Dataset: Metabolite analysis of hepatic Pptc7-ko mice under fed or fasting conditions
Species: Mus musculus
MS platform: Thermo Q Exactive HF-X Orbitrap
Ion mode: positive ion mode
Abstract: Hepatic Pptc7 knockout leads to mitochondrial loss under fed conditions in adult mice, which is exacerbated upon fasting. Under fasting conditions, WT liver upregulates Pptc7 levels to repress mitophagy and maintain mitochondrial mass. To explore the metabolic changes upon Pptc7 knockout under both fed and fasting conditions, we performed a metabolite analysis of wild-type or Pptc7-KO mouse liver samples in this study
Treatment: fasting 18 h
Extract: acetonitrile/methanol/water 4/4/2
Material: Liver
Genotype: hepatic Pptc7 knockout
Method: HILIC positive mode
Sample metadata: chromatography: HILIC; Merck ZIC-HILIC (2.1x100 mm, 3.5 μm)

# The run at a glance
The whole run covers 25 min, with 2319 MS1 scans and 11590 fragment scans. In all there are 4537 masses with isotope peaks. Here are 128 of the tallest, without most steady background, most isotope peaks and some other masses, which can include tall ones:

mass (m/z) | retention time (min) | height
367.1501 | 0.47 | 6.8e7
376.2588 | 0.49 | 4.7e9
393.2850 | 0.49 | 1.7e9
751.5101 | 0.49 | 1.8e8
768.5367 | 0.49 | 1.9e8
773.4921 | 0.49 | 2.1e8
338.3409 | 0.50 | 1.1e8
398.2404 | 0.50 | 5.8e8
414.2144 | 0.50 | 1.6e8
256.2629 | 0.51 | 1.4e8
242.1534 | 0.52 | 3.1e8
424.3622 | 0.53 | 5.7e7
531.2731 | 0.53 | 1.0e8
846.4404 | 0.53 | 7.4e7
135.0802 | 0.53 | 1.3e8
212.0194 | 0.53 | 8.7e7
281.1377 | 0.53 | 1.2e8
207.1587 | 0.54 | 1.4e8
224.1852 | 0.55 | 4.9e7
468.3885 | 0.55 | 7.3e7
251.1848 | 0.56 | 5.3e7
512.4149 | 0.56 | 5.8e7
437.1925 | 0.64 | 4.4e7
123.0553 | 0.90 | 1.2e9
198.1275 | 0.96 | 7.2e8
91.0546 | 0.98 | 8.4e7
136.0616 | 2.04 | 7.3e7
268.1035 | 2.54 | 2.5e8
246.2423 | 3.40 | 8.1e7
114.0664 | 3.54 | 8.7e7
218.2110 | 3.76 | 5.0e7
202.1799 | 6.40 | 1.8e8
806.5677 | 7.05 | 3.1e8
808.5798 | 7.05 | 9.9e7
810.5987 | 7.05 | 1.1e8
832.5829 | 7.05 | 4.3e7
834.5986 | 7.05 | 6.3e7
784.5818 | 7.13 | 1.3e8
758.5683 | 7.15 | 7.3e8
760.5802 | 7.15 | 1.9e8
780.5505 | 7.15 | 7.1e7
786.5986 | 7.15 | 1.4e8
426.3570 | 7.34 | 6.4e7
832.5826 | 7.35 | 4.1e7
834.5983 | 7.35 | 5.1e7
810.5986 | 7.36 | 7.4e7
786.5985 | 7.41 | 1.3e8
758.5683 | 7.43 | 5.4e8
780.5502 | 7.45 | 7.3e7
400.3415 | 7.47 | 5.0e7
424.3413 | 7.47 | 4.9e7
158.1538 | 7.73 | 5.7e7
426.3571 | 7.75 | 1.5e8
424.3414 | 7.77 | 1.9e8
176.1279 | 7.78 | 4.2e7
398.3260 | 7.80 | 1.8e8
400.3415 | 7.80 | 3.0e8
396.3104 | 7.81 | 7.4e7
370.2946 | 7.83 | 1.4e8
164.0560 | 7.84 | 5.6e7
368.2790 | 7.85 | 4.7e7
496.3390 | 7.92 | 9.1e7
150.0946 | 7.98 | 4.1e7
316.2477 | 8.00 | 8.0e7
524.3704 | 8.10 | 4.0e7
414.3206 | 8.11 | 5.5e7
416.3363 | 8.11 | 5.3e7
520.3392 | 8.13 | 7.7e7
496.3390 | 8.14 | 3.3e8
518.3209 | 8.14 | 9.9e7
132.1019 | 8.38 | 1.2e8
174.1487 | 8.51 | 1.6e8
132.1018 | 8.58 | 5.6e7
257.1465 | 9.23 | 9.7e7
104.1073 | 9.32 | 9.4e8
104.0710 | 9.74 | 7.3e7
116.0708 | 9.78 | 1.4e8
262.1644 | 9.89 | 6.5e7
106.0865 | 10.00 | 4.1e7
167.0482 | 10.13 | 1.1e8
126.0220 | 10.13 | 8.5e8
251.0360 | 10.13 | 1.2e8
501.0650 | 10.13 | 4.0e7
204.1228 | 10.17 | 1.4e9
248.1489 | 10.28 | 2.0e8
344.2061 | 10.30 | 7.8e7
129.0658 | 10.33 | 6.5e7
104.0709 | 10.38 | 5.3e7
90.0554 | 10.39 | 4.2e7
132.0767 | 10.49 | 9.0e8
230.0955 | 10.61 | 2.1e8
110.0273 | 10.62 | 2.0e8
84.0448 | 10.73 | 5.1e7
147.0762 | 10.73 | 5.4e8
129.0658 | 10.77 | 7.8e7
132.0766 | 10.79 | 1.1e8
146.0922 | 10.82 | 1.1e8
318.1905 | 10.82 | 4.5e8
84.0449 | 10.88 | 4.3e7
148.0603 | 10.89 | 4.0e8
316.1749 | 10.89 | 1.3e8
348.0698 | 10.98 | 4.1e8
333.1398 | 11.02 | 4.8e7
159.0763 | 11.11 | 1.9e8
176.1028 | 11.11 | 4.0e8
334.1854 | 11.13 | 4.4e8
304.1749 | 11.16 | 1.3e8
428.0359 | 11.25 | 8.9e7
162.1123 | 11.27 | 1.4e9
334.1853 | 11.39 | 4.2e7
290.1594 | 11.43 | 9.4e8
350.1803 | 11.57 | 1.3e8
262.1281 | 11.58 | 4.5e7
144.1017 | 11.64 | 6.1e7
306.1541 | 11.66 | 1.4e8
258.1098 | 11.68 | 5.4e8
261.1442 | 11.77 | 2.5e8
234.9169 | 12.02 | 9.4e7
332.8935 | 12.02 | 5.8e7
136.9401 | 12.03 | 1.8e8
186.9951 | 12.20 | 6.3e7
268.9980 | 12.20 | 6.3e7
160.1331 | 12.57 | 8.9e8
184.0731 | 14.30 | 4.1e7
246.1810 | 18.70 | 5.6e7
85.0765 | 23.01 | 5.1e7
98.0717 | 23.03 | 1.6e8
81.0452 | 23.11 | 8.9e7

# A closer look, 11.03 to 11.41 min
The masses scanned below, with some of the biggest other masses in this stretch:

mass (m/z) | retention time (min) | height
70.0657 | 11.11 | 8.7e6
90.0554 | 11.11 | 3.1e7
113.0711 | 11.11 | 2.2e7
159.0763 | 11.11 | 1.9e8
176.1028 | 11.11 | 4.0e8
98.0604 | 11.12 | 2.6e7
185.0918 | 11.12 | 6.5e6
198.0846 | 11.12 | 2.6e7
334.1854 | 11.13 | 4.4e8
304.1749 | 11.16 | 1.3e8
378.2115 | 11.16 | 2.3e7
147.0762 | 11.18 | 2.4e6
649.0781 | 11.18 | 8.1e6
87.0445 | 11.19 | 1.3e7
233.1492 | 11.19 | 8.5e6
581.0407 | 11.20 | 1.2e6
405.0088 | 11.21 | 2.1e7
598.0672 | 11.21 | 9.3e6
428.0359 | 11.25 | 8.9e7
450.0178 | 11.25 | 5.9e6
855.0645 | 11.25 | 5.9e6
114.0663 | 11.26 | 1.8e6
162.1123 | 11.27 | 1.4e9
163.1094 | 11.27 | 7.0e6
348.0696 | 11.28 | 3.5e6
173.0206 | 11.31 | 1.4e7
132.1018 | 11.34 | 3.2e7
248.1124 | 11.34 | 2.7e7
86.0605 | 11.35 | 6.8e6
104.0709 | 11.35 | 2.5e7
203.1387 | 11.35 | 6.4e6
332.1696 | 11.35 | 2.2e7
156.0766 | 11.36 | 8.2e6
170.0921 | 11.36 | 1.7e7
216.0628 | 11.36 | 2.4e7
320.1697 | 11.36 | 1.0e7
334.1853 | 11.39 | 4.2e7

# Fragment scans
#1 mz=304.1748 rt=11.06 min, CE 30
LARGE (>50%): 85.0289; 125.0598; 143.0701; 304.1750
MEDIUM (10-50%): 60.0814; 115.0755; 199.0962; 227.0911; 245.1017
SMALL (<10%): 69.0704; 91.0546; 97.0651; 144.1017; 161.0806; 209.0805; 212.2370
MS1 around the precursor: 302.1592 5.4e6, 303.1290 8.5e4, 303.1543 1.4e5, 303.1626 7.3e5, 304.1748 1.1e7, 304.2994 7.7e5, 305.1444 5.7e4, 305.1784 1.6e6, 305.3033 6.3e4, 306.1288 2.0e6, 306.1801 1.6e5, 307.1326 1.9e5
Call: Fragments are those of a acylcarnitine. Mass fits CAR 7:1;O2, C14H25NO6, as [M+H]+. The places of the oxygens and of any double bond are not determined.
Peak formulas, by exact mass:
- 60.0814 C3H10N+
- 85.0289 C4H5O2+
- 97.0651 C6H9O+
- 115.0755 C6H11O2+ (loss of C8H15NO4)
- 125.0598 C7H9O2+ (loss of C7H17NO4)
- 143.0701 C7H11O3+ (loss of C7H15NO3)
- 144.1017 C7H14NO2+ (loss of C7H12O4)
- 161.0806 C7H13O4+ (loss of C7H13NO2)
- 199.0962 C10H15O4+ (loss of C4H11NO2)
- 227.0911 C11H15O5+
- 245.1017 C11H17O6+ (loss of C3H9N)
- 304.1750 C14H26NO6+ precursor

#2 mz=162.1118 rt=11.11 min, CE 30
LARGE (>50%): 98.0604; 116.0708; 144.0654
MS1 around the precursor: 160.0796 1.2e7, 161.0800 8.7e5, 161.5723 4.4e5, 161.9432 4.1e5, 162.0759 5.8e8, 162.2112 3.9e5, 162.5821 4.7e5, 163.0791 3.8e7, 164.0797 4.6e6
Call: Ion formula C7H16NO3+; adduct and structure open.
Peak formulas, by exact mass:
- 98.0604 C5H8NO+
- 116.0708 C5H10NO2+ (loss of C2H6O)

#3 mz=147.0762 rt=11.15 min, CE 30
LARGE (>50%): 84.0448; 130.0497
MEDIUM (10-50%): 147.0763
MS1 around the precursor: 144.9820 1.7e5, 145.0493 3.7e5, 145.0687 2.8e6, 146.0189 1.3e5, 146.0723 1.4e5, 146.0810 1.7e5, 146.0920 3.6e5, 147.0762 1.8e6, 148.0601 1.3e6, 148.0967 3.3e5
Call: Ion formula C5H11N2O3+; adduct and structure open.
Peak formulas, by exact mass:
- 84.0448 C4H6NO+ (loss of CH5NO2)
- 130.0497 C5H8NO3+ (loss of NH3)
- 147.0763 C5H11N2O3+ precursor
Chance of each structure for C5H10N2O3 [M+H]+:
- Glutamine, NC(=O)CCC(N)C(=O)O 0.14
- other 0.86

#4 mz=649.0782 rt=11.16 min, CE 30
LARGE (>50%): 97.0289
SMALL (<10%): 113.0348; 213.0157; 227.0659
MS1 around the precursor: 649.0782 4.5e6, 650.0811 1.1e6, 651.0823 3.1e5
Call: Ion formula C18H27N4O18P2+; adduct and structure open. Likely class: Pyrimidine nucleotides.
Peak formulas, by exact mass:
- 97.0289 C5H5O2+

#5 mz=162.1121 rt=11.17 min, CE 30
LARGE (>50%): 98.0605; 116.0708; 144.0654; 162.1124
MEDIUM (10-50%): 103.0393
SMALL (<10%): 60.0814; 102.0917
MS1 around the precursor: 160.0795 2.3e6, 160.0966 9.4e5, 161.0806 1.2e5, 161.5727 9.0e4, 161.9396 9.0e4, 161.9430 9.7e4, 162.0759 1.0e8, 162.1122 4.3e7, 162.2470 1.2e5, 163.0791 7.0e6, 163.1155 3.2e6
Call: Ion formula C7H16NO3+; adduct and structure open.
Peak formulas, by exact mass:
- 60.0814 C3H10N+ (loss of C4H6O3)
- 98.0605 C5H8NO+
- 103.0393 C4H7O3+ (loss of C3H9N)
- 116.0708 C5H10NO2+ (loss of C2H6O)
- 162.1124 C7H16NO3+ precursor

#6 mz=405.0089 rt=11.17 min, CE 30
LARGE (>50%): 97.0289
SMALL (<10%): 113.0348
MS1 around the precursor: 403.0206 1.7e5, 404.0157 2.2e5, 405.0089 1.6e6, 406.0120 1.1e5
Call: C9H14N2O12P2, seen as [M+H]+. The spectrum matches Uridine 5'-diphosphate, O=c1ccn(C2OC(COP(=O)(O)OP(=O)(O)O)C(O)C2O)c(=O)[nH]1 (MSI level 2). A positional isomer or stereoisomer could give the same spectrum. Class: Nucleosides, nucleotides, and analogues / Pyrimidine nucleotides.
Peak formulas, by exact mass:
- 97.0289 C5H5O2+
- 113.0348 C4H5N2O2+

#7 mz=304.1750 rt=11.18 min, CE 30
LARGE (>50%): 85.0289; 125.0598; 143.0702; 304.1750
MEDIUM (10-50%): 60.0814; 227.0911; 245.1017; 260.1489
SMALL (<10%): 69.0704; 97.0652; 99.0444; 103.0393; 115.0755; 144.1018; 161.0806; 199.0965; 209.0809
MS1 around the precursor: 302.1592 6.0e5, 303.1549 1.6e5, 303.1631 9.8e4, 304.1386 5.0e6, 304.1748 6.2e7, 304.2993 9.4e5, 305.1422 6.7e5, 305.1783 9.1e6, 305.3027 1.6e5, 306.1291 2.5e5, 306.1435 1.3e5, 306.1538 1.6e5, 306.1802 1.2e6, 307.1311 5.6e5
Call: Lipid: CAR 7:1;O2 (C14H25NO6, [M+H]+).
Peak formulas, by exact mass:
- 60.0814 C3H10N+
- 85.0289 C4H5O2+
- 99.0444 C5H7O2+
- 115.0755 C6H11O2+ (loss of C8H15NO4)
- 125.0598 C7H9O2+ (loss of C7H17NO4)
- 143.0702 C7H11O3+ (loss of C7H15NO3)
- 144.1018 C7H14NO2+ (loss of C7H12O4)
- 161.0806 C7H13O4+ (loss of C7H13NO2)
- 227.0911 C11H15O5+
- 245.1017 C11H17O6+ (loss of C3H9N)
- 260.1489 C12H22NO5+ (loss of C2H4O)
- 304.1750 C14H26NO6+ precursor

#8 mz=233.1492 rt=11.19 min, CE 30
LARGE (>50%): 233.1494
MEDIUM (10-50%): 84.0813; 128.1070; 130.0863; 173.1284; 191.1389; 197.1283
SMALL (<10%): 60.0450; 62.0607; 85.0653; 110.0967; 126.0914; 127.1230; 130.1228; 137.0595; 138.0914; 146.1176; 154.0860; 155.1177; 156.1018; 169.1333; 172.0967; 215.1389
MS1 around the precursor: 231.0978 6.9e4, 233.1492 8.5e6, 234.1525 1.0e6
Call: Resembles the [M+H]+ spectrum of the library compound (CCCNCCCCC(NC(C)=O)C(=O)O, m/z 231.1703); the precursor differs by +O -CH2. 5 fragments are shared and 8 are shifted. That gives C10H20N2O4 ([M+H]+).
Peak formulas, by exact mass:
- 84.0813 C5H10N+ (loss of C5H11NO4)
- 85.0653 C5H9O+ (loss of C5H12N2O3)
- 126.0914 C7H12NO+ (loss of C3H9NO3)
- 128.1070 C7H14NO+ (loss of C3H7NO3)
- 130.0863 C6H12NO2+ (loss of C4H9NO2)
- 130.1228 C7H16NO+ (loss of C3H5NO3)
- 146.1176 C7H16NO2+ (loss of C3H5NO2)
- 156.1018 C8H14NO2+ (loss of C2H7NO2)
- 172.0967 C8H14NO3+ (loss of C2H7NO)
- 173.1284 C8H17N2O2+ (loss of C2H4O2)
- 191.1389 C8H19N2O3+ (loss of C2H2O)
- 197.1283 C10H17N2O2+ (loss of 2 H2O)
- 215.1389 C10H19N2O3+ (loss of H2O)
- 233.1494 C10H21N2O4+ precursor

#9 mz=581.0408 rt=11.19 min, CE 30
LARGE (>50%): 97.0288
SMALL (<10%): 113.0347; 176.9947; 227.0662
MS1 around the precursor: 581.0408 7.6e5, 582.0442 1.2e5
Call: Likely Uridine 5'-diphosphoglucuronic acid, O=C(O)C1OC(OP(=O)(O)OP(=O)(O)OCC2OC(n3ccc(=O)[nH]c3=O)C(O)C2O)C(O)C(O)C1O or a close isomer (C15H22N2O18P2, [M+H]+). Likely class: Pyrimidine nucleotides.
Peak formulas, by exact mass:
- 97.0288 C5H5O2+

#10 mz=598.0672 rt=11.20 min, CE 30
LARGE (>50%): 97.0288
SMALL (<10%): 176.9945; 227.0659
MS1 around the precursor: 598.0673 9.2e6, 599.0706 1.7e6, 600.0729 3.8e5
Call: Elutes with scan 9, and together they fit one molecule, C15H22N2O18P2, as [M+H]+ there and [M+NH4]+ here. So this ion is probably C15H26N3O18P2+.
Peak formulas, by exact mass:
- 97.0288 C5H5O2+

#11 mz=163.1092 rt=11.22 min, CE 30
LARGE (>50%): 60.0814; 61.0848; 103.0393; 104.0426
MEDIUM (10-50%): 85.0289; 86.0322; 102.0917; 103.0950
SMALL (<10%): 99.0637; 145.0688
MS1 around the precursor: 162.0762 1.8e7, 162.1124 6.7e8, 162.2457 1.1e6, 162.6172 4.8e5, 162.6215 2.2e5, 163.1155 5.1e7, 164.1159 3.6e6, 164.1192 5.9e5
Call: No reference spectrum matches. No formula scored well. Small ions: 103.0393 C4H7O3+, 102.0917 C5H12NO+. The spectrum may be mixed.

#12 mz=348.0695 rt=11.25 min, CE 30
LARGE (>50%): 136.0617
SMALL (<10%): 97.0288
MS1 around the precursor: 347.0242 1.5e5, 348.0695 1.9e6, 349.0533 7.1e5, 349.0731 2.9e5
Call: [M+H]+ of C10H14N5O7P; a weak lead is adenosine 5'-monophosphate, Nc1ncnc2c1ncn2C1OC(COP(=O)(O)O)C(O)C1O or something close to it.
Peak formulas, by exact mass:
- 97.0288 C5H5O2+
- 136.0617 C5H6N5+
Chance of each structure for C10H14N5O7P [M+H]+:
- adenosine 5'-monophosphate, Nc1ncnc2c1ncn2C1OC(COP(=O)(O)O)C(O)C1O 0.44
- 2'-Adenylic acid, Nc1ncnc2c1ncn2C1OC(CO)C(O)C1OP(=O)(O)O 0.07
- 3'-AMP, Nc1ncnc2c1ncn2C1OC(CO)C(OP(=O)(O)O)C1O 0.05
- Alpha-adenosine monophosphate, Nc1ncnc2ncn(C3OC(COP(=O)(O)O)C(O)C3O)c12 0.04
- N=c1ncn(C2OC(COP(=O)(O)O)C(O)C2O)c2nc[nH]c12 0.03
- other 0.37

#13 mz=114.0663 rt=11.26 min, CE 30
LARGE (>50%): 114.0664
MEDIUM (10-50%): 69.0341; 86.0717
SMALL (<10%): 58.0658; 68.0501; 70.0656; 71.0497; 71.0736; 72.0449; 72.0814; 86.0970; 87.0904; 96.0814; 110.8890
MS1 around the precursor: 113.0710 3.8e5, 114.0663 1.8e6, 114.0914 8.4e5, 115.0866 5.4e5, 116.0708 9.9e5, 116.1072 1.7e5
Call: Ion C4H8N3O+, likely [M+H]+ of C4H7N3O; structure open.

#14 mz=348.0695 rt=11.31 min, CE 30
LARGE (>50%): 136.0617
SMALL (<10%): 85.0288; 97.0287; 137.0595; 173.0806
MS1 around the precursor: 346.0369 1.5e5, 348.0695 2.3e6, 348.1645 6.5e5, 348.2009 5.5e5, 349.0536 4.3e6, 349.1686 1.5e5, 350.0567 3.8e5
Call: Likely adenosine 5'-monophosphate, Nc1ncnc2c1ncn2C1OC(COP(=O)(O)O)C(O)C1O (C10H14N5O7P, [M+H]+). Likely class: Purine nucleotides.
Peak formulas, by exact mass:
- 97.0287 C5H5O2+
- 136.0617 C5H6N5+ protonated adenine
Chance of each structure for C10H14N5O7P [M+H]+:
- adenosine 5'-monophosphate, Nc1ncnc2c1ncn2C1OC(COP(=O)(O)O)C(O)C1O 0.78
- 2'-Adenylic acid, Nc1ncnc2c1ncn2C1OC(CO)C(O)C1OP(=O)(O)O 0.05
- 3'-AMP, Nc1ncnc2c1ncn2C1OC(CO)C(OP(=O)(O)O)C1O 0.04
- 7-(5-O-phosphono-ribofuranosyl)-7H-purin-2-amine, N=c1nc2ncn(C3OC(COP(=O)(O)O)C(O)C3O)c2c[nH]1 0.03
- other 0.10

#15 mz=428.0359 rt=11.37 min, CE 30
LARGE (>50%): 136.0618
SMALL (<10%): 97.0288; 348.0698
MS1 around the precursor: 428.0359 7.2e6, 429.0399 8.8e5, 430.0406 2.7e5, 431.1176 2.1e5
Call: Tentatively Adenosine 5'-diphosphate, Nc1ncnc2c1ncn2C1OC(COP(=O)(O)OP(=O)(O)O)C(O)C1O (C10H15N5O10P2, [M+H]+). Likely class: Purine nucleotides.
Peak formulas, by exact mass:
- 136.0618 C5H6N5+
- 348.0698 C10H15N5O7P+ (loss of HPO3)
Chance of each structure for C10H15N5O10P2 [M+H]+:
- Adenosine 5'-diphosphate, Nc1ncnc2c1ncn2C1OC(COP(=O)(O)OP(=O)(O)O)C(O)C1O 0.69
- Adenosine 3',5'-diphosphate, Nc1ncnc2c1ncn2C1OC(COP(=O)(O)O)C(OP(=O)(O)O)C1O 0.05
- other 0.26

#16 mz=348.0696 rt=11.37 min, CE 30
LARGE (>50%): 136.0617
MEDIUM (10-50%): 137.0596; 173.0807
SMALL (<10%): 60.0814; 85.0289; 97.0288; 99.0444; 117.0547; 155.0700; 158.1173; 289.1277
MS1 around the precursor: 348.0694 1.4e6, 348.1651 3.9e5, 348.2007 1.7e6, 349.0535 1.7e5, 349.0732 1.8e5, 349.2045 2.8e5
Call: Likely adenosine 5'-monophosphate, Nc1ncnc2c1ncn2C1OC(COP(=O)(O)O)C(O)C1O (C10H14N5O7P, [M+H]+). Likely class: Purine nucleotides. The spectrum may be mixed.
Peak formulas, by exact mass:
- 97.0288 C5H5O2+
- 99.0444 C5H7O2+
- 136.0617 C5H6N5+ protonated adenine
Chance of each structure for C10H14N5O7P [M+H]+:
- adenosine 5'-monophosphate, Nc1ncnc2c1ncn2C1OC(COP(=O)(O)O)C(O)C1O 0.75
- 2'-Adenylic acid, Nc1ncnc2c1ncn2C1OC(CO)C(O)C1OP(=O)(O)O 0.05
- 3'-AMP, Nc1ncnc2c1ncn2C1OC(CO)C(OP(=O)(O)O)C1O 0.04
- 7-(5-O-phosphono-ribofuranosyl)-7H-purin-2-amine, N=c1nc2ncn(C3OC(COP(=O)(O)O)C(O)C3O)c2c[nH]1 0.03
- other 0.13

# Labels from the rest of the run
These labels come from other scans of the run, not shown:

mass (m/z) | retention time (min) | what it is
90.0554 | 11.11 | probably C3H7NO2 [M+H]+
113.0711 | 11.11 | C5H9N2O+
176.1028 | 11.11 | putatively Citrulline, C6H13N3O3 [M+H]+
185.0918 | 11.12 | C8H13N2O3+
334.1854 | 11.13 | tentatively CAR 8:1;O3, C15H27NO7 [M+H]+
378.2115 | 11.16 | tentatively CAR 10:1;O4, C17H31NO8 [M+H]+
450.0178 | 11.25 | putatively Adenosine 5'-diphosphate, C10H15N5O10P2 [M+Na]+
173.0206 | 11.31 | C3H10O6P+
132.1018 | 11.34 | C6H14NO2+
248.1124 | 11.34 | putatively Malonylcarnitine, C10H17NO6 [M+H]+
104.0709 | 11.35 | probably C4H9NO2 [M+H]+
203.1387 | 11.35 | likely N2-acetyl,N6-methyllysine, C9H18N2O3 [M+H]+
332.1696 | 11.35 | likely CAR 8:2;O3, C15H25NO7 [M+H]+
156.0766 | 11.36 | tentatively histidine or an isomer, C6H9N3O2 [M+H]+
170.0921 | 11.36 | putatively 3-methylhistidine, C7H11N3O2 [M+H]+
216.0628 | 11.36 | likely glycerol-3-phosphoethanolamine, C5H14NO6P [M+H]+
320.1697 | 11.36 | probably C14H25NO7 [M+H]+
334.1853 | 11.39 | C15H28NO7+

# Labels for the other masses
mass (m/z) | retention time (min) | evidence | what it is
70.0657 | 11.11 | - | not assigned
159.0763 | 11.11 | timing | probably [M+H-NH3]+ of the molecule that gives 176.1028 (putatively Citrulline)
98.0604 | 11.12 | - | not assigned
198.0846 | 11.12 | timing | probably [M+Na]+ of the molecule that gives 176.1028 (putatively Citrulline)
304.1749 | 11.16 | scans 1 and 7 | CAR 7:1;O2, C14H25NO6 [M+H]+
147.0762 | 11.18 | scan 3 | C5H11N2O3+
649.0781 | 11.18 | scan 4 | C18H27N4O18P2+
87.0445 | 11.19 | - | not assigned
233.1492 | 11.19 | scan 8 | probably C10H20N2O4 [M+H]+
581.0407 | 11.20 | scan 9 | likely Uridine 5'-diphosphoglucuronic acid or an isomer, C15H22N2O18P2 [M+H]+
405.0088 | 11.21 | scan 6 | putatively Uridine 5'-diphosphate, C9H14N2O12P2 [M+H]+
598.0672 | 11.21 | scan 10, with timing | probably [M+NH4]+ of the molecule that gives 581.0407 (likely Uridine 5'-diphosphoglucuronic acid or an isomer)
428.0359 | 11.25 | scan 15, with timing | probably [M+H]+ of the molecule that gives 450.0178 (putatively Adenosine 5'-diphosphate)
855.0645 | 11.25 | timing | probably [2M+H]+ of the molecule that gives 450.0178 (putatively Adenosine 5'-diphosphate)
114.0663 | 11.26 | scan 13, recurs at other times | probably C4H7N3O [M+H]+ (perhaps background, or a peak's tail)
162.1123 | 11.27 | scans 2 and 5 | C7H16NO3+
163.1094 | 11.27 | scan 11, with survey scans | probably an isotope peak of 162.1123
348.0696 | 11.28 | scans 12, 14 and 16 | likely adenosine 5'-monophosphate, C10H14N5O7P [M+H]+
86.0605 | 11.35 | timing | probably [M+H-H2O]+ of the molecule that gives 104.0709 (C4H9NO2)

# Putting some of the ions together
- At 11.11 min, 3 masses probably come from one molecule, putatively Citrulline (C6H13N3O3): 176.1028 [M+H]+, 198.0846 [M+Na]+ and 159.0763 [M+H-NH3]+.
- At 11.20 min, 2 masses probably come from one molecule, likely Uridine 5'-diphosphoglucuronic acid or an isomer (C15H22N2O18P2): 581.0407 [M+H]+ and 598.0672 [M+NH4]+.
- At 11.25 min, 3 masses probably come from one molecule, putatively Adenosine 5'-diphosphate (C10H15N5O10P2): 450.0178 [M+Na]+, 428.0359 [M+H]+ and 855.0645 [2M+H]+.
- At 11.35 min, 2 masses probably come from one molecule, C4H9NO2: 104.0709 [M+H]+ and 86.0605 [M+H-H2O]+.